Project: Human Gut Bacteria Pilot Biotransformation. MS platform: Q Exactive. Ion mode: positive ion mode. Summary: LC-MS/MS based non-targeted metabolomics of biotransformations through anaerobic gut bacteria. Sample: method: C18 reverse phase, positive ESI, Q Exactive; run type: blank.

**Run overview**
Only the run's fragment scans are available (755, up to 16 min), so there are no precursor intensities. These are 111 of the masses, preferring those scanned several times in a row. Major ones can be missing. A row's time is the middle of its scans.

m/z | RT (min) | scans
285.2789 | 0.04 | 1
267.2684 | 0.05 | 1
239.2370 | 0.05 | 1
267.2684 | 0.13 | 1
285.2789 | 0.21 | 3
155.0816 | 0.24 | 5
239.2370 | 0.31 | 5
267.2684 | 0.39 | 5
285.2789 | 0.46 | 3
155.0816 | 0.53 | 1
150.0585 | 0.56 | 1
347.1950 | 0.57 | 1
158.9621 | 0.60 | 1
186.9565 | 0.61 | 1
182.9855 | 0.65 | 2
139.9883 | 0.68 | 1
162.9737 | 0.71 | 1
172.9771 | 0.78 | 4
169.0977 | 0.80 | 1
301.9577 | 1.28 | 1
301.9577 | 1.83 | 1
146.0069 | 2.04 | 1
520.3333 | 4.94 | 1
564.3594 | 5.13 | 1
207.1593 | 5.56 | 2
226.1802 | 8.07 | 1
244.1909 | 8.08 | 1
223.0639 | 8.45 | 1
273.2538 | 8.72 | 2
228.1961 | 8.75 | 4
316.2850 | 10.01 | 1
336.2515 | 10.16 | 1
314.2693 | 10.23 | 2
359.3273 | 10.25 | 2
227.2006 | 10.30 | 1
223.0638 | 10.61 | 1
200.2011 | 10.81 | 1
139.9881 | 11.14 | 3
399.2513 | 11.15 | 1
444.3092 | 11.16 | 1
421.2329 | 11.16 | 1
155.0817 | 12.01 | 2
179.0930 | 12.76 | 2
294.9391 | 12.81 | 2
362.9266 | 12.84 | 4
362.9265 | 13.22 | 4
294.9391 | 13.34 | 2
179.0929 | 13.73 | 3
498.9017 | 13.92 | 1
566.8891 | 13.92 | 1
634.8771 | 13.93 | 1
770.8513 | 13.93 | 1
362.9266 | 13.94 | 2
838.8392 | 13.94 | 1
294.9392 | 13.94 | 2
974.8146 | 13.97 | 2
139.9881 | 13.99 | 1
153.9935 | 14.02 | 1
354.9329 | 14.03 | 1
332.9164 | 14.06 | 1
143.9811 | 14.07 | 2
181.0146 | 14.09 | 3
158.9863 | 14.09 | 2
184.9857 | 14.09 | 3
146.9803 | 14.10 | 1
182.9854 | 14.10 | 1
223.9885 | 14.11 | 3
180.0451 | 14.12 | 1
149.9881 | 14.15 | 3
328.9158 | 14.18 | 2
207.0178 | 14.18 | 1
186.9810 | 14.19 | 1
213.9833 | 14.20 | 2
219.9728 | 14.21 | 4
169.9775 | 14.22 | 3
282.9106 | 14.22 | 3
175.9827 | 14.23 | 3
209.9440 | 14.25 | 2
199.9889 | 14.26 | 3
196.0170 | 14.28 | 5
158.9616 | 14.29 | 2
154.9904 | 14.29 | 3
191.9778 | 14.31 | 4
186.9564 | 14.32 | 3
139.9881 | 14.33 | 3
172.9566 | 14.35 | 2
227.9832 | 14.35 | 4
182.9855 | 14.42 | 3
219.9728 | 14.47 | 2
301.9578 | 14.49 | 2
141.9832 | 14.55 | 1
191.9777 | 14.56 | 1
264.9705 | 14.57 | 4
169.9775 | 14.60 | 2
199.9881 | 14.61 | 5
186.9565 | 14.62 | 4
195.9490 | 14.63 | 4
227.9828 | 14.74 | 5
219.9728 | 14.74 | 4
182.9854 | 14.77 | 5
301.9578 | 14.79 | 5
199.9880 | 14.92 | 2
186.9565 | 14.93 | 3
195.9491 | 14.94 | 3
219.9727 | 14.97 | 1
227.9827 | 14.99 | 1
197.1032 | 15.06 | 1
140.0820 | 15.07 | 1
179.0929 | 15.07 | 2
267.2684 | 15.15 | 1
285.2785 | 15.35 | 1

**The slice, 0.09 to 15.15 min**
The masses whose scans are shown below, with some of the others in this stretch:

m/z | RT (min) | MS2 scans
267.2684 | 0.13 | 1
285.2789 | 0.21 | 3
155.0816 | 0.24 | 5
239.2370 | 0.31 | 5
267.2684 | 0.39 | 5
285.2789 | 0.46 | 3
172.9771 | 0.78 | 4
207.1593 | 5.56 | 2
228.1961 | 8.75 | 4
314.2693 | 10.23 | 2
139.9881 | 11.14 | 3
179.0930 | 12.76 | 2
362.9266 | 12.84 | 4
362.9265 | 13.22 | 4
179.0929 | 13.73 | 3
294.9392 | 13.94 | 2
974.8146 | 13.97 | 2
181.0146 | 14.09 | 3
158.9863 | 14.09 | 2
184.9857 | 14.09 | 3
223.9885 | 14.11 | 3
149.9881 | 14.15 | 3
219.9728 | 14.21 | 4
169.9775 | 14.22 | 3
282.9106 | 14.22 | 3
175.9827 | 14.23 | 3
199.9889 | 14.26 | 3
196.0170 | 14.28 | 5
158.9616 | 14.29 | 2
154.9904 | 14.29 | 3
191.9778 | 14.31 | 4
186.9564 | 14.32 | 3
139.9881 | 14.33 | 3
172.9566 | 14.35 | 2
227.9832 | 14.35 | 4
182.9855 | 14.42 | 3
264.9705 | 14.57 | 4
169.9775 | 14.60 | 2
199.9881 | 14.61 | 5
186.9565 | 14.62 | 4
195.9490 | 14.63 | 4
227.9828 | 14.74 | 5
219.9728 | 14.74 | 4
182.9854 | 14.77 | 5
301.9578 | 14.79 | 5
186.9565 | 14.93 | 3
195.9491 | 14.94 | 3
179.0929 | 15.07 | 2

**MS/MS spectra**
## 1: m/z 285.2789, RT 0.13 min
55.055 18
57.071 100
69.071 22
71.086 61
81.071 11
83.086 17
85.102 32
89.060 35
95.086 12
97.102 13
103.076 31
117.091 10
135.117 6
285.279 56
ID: Likely stearic acid, CCCCCCCCCCCCCCCCCC(=O)O or a close isomer (C18H36O2, [M+H]+).
Ranked candidates for C18H36O2 [M+H]+:
  stearic acid, CCCCCCCCCCCCCCCCCC(=O)O: 0.41
  ethyl hexadecanoate, CCCCCCCCCCCCCCCC(=O)OCC: 0.06
  none of these: 0.53
Fragment ions:
  285.279 C18H37O2+ precursor
  135.117 C10H15+
  117.091 C6H13O2+
  103.076 C5H11O2+
  97.102 C7H13+
  95.086 C7H11+
  85.102 C6H13+
  83.086 C6H11+
  81.071 C6H9+
  71.086 C5H11+
  69.071 C5H9+
  57.071 C4H9+
  55.055 C4H7+

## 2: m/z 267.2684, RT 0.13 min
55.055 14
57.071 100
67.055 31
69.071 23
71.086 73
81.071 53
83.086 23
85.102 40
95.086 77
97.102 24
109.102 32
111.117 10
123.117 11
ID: Comes out with scan 1, and the two masses fit one molecule, C18H36O2, as [M+H]+ there and [M+H-H2O]+ here. That would make the ion C18H35O+.
Fragment ions:
  123.117 C9H15+
  111.117 C8H15+
  109.102 C8H13+
  97.102 C7H13+
  95.086 C7H11+
  85.102 C6H13+
  83.086 C6H11+
  81.071 C6H9+
  71.086 C5H11+
  69.071 C5H9+
  67.055 C5H7+
  57.071 C4H9+
  55.055 C4H7+

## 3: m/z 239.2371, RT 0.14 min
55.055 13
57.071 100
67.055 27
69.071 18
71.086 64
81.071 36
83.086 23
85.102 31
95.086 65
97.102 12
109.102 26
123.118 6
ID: Ion formula C16H31O+; adduct and structure open.
Fragment ions:
  123.118 C9H15+
  109.102 C8H13+
  97.102 C7H13+
  95.086 C7H11+
  85.102 C6H13+
  83.086 C6H11+
  81.071 C6H9+
  71.086 C5H11+
  69.071 C5H9+
  67.055 C5H7+
  57.071 C4H9+
  55.055 C4H7+

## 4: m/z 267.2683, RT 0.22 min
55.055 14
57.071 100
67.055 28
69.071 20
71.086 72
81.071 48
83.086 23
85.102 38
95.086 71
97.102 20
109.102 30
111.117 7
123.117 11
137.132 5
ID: Ion formula C18H35O+; adduct and structure open.
Ranked candidates for C18H34O [M+H]+:
  octadec-1-yn-3-ol, C#CC(O)CCCCCCCCCCCCCCC: 0.05
  octadec-1-en-5-one, C=CCCC(=O)CCCCCCCCCCCCC: 0.05
  octadec-17-en-6-one, C=CCCCCCCCCCCC(=O)CCCCC: 0.04
  none of these: 0.86
Fragment ions:
  137.132 C10H17+
  123.117 C9H15+
  111.117 C8H15+
  109.102 C8H13+
  97.102 C7H13+
  95.086 C7H11+
  85.102 C6H13+
  83.086 C6H11+
  81.071 C6H9+
  71.086 C5H11+
  69.071 C5H9+
  67.055 C5H7+
  57.071 C4H9+
  55.055 C4H7+

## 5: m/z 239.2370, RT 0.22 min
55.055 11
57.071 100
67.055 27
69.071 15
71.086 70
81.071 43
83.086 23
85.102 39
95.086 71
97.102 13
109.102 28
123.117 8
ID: Ion formula C16H31O+; adduct and structure open.
Fragment ions:
  123.117 C9H15+
  109.102 C8H13+
  97.102 C7H13+
  95.086 C7H11+
  85.102 C6H13+
  83.086 C6H11+
  81.071 C6H9+
  71.086 C5H11+
  69.071 C5H9+
  67.055 C5H7+
  57.071 C4H9+
  55.055 C4H7+

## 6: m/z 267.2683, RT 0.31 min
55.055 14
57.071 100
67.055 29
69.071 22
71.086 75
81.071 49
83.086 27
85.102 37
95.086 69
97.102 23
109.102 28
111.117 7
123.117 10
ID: Ion formula C18H35O+; adduct and structure open.
Fragment ions:
  123.117 C9H15+
  111.117 C8H15+
  109.102 C8H13+
  97.102 C7H13+
  95.086 C7H11+
  85.102 C6H13+
  83.086 C6H11+
  81.071 C6H9+
  71.086 C5H11+
  69.071 C5H9+
  67.055 C5H7+
  57.071 C4H9+
  55.055 C4H7+

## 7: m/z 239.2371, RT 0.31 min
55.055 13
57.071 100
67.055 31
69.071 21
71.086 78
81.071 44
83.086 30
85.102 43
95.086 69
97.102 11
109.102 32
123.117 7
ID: Ion formula C16H31O+; adduct and structure open.
Fragment ions:
  123.117 C9H15+
  109.102 C8H13+
  97.102 C7H13+
  95.086 C7H11+
  85.102 C6H13+
  83.086 C6H11+
  81.071 C6H9+
  71.086 C5H11+
  69.071 C5H9+
  67.055 C5H7+
  57.071 C4H9+
  55.055 C4H7+

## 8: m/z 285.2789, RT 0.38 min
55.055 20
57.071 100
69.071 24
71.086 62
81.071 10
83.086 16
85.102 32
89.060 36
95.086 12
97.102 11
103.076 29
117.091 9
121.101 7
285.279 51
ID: Likely stearic acid, CCCCCCCCCCCCCCCCCC(=O)O or a close isomer (C18H36O2, [M+H]+).
Ranked candidates for C18H36O2 [M+H]+:
  stearic acid, CCCCCCCCCCCCCCCCCC(=O)O: 0.41
  ethyl hexadecanoate, CCCCCCCCCCCCCCCC(=O)OCC: 0.06
  none of these: 0.53
Fragment ions:
  285.279 C18H37O2+ precursor
  121.101 C9H13+
  117.091 C6H13O2+
  103.076 C5H11O2+
  97.102 C7H13+
  95.086 C7H11+
  85.102 C6H13+
  83.086 C6H11+
  81.071 C6H9+
  71.086 C5H11+
  69.071 C5H9+
  57.071 C4H9+
  55.055 C4H7+

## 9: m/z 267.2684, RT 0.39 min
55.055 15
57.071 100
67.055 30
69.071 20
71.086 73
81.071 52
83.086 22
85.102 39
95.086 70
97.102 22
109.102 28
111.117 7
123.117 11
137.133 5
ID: Appears at about the same time as scan 8, and together they fit one molecule, C18H36O2, as [M+H]+ there and [M+H-H2O]+ here. So this ion is probably C18H35O+.
Fragment ions:
  137.133 C10H17+
  123.117 C9H15+
  111.117 C8H15+
  109.102 C8H13+
  97.102 C7H13+
  95.086 C7H11+
  85.102 C6H13+
  83.086 C6H11+
  81.071 C6H9+
  71.086 C5H11+
  69.071 C5H9+
  67.055 C5H7+
  57.071 C4H9+
  55.055 C4H7+

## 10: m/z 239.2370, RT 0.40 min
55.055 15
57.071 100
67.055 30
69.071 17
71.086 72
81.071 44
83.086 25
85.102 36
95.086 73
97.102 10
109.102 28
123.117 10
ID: Ion formula C16H31O+; adduct and structure open. Likely class: Fatty Acyls.
Fragment ions:
  123.117 C9H15+
  109.102 C8H13+
  97.102 C7H13+
  95.086 C7H11+
  85.102 C6H13+
  83.086 C6H11+
  81.071 C6H9+
  71.086 C5H11+
  69.071 C5H9+
  67.055 C5H7+
  57.071 C4H9+
  55.055 C4H7+

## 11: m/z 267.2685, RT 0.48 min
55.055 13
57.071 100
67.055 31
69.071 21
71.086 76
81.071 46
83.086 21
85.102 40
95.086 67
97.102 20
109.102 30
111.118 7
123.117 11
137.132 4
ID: Comes out with scan 8, and the two masses fit one molecule, C18H36O2, as [M+H]+ there and [M+H-H2O]+ here. The ion is then C18H35O+.
Fragment ions:
  137.132 C10H17+
  123.117 C9H15+
  111.118 C8H15+
  109.102 C8H13+
  97.102 C7H13+
  95.086 C7H11+
  85.102 C6H13+
  83.086 C6H11+
  81.071 C6H9+
  71.086 C5H11+
  69.071 C5H9+
  67.055 C5H7+
  57.071 C4H9+
  55.055 C4H7+

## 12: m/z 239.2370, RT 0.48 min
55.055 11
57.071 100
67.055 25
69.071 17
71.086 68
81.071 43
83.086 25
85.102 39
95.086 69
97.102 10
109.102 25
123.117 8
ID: Ion formula C16H31O+; adduct and structure open.
Fragment ions:
  123.117 C9H15+
  109.102 C8H13+
  97.102 C7H13+
  95.086 C7H11+
  85.102 C6H13+
  83.086 C6H11+
  81.071 C6H9+
  71.086 C5H11+
  69.071 C5H9+
  67.055 C5H7+
  57.071 C4H9+
  55.055 C4H7+

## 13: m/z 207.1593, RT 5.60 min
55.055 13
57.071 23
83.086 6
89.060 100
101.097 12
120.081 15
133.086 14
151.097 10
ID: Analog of Tetraethyleneglycol monobutyl ether (CCCCOCCOCCOCCOCCO); mass difference -44.0262, -C2H4O. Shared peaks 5, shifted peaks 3. So [M+H]+ of C10H22O4. The scaffold is a hypothesis.
Fragment ions:
  151.097 C6H15O4+
  133.086 C6H13O3+
  101.097 C6H13O+
  89.060 C4H9O2+
  83.086 C6H11+
  57.071 C4H9+
  55.055 C4H7+

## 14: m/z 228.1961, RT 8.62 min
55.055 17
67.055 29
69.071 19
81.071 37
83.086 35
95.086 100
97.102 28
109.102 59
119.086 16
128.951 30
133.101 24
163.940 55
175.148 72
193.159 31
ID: Ion formula C13H26NO2+; adduct and structure open.
Fragment ions:
  193.159 C13H21O+
  175.148 C13H19+
  133.101 C10H13+
  119.086 C9H11+
  109.102 C8H13+
  97.102 C7H13+
  95.086 C7H11+
  83.086 C6H11+
  81.071 C6H9+
  69.071 C5H9+
  67.055 C5H7+
  55.055 C4H7+

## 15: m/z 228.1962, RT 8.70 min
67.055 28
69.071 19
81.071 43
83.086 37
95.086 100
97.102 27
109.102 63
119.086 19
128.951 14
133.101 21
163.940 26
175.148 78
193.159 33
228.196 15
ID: Ion formula C13H26NO2+; adduct and structure open.
Fragment ions:
  228.196 C13H26NO2+ precursor
  193.159 C13H21O+
  175.148 C13H19+
  133.101 C10H13+
  119.086 C9H11+
  109.102 C8H13+
  97.102 C7H13+
  95.086 C7H11+
  83.086 C6H11+
  81.071 C6H9+
  69.071 C5H9+
  67.055 C5H7+

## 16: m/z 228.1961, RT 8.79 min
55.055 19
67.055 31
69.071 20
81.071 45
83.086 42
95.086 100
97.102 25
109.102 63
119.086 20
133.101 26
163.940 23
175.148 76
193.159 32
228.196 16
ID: Ion formula C13H26NO2+; adduct and structure open.
Fragment ions:
  228.196 C13H26NO2+ precursor
  193.159 C13H21O+
  175.148 C13H19+
  133.101 C10H13+
  119.086 C9H11+
  109.102 C8H13+
  97.102 C7H13+
  95.086 C7H11+
  83.086 C6H11+
  81.071 C6H9+
  69.071 C5H9+
  67.055 C5H7+
  55.055 C4H7+

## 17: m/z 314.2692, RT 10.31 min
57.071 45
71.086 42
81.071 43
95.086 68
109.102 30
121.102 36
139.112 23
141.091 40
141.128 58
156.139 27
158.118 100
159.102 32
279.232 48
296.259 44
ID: Ion formula C18H36NO3+; adduct and structure open.
Fragment ions:
  296.259 C18H34NO2+
  279.232 C18H31O2+
  159.102 C8H15O3+
  158.118 C8H16NO2+
  156.139 C9H18NO+
  141.128 C9H17O+
  141.091 C8H13O2+
  139.112 C9H15O+
  121.102 C9H13+
  109.102 C8H13+
  95.086 C7H11+
  81.071 C6H9+
  71.086 C5H11+
  57.071 C4H9+

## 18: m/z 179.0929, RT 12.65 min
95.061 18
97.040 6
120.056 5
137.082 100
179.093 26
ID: Ion formula C8H11N4O+; adduct and structure open.
Fragment ions:
  179.093 C8H11N4O+ precursor
  137.082 C6H9N4+
  120.056 C6H6N3+
  97.040 C4H5N2O+
  95.061 C5H7N2+

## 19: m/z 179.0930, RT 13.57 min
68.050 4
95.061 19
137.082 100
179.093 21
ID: C8H11N4O+; most likely C8H10N4O as [M+H]+. No structure assigned.
Fragment ions:
  179.093 C8H11N4O+ precursor
  137.082 C6H9N4+
  95.061 C5H7N2+
  68.050 C4H6N+

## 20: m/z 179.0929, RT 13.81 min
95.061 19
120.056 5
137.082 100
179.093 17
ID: Ion formula C8H11N4O+; adduct and structure open.
Fragment ions:
  179.093 C8H11N4O+ precursor
  137.082 C6H9N4+
  120.056 C6H6N3+
  95.061 C5H7N2+

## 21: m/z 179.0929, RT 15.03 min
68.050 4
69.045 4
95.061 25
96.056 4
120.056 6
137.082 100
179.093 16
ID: Ion formula C8H11N4O+; adduct and structure open.
Fragment ions:
  179.093 C8H11N4O+ precursor
  137.082 C6H9N4+
  120.056 C6H6N3+
  96.056 C4H6N3+
  95.061 C5H7N2+
  69.045 C3H5N2+
  68.050 C4H6N+

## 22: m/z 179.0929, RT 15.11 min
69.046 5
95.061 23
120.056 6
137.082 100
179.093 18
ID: Ion formula C8H11N4O+; adduct and structure open.
Fragment ions:
  179.093 C8H11N4O+ precursor
  137.082 C6H9N4+
  120.056 C6H6N3+
  95.061 C5H7N2+
  69.046 C3H5N2+

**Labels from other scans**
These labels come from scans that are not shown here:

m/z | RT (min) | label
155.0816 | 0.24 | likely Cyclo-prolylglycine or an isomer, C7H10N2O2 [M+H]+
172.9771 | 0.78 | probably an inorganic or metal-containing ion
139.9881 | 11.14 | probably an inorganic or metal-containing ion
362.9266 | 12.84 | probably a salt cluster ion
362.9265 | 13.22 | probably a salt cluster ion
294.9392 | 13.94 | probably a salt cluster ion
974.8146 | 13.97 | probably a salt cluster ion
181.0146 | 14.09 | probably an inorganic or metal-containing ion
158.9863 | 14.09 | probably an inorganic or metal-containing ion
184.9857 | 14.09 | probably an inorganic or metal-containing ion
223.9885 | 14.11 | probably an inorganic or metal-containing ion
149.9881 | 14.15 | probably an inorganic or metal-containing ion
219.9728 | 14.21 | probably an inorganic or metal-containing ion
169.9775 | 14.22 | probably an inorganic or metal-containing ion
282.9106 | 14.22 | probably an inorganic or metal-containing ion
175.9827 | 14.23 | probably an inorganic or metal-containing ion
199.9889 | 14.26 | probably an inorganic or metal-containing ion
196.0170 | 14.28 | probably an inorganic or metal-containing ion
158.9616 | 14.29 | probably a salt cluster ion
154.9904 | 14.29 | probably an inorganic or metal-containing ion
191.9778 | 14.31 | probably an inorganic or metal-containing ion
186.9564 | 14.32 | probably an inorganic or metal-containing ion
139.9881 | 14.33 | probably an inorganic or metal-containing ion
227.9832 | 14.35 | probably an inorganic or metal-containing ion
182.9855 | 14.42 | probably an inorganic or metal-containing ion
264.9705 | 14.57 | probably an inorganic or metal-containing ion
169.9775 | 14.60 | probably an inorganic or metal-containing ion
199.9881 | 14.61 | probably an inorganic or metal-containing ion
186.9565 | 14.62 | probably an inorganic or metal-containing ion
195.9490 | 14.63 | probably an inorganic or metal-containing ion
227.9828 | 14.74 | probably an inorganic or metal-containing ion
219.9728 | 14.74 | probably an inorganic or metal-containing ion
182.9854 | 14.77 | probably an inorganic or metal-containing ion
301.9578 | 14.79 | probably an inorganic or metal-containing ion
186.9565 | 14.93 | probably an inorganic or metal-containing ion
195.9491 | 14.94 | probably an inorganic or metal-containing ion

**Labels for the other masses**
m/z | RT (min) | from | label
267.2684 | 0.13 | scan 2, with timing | probably [M+H-H2O]+ of the molecule that gives 285.2789 (likely stearic acid or an isomer)
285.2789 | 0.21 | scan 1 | likely stearic acid or an isomer, C18H36O2 [M+H]+
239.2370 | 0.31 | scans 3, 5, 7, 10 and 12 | C16H31O+
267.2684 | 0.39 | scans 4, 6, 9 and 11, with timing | probably [M+H-H2O]+ of the molecule that gives 285.2789 (likely stearic acid or an isomer)
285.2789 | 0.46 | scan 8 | likely stearic acid or an isomer, C18H36O2 [M+H]+
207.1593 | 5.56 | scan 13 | probably C10H22O4 [M+H]+
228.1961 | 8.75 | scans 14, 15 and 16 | C13H26NO2+
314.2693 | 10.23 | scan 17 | C18H36NO3+
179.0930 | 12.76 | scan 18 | C8H11N4O+
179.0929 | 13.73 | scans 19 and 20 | probably C8H10N4O [M+H]+
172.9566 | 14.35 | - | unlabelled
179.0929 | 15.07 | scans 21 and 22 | C8H11N4O+

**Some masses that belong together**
- At 0.21 min, 2 masses probably come from one molecule, likely stearic acid or an isomer (C18H36O2): 285.2789 [M+H]+ and 267.2684 [M+H-H2O]+.
- At 0.46 min, 2 masses probably come from one molecule, likely stearic acid or an isomer (C18H36O2): 285.2789 [M+H]+ and 267.2684 [M+H-H2O]+.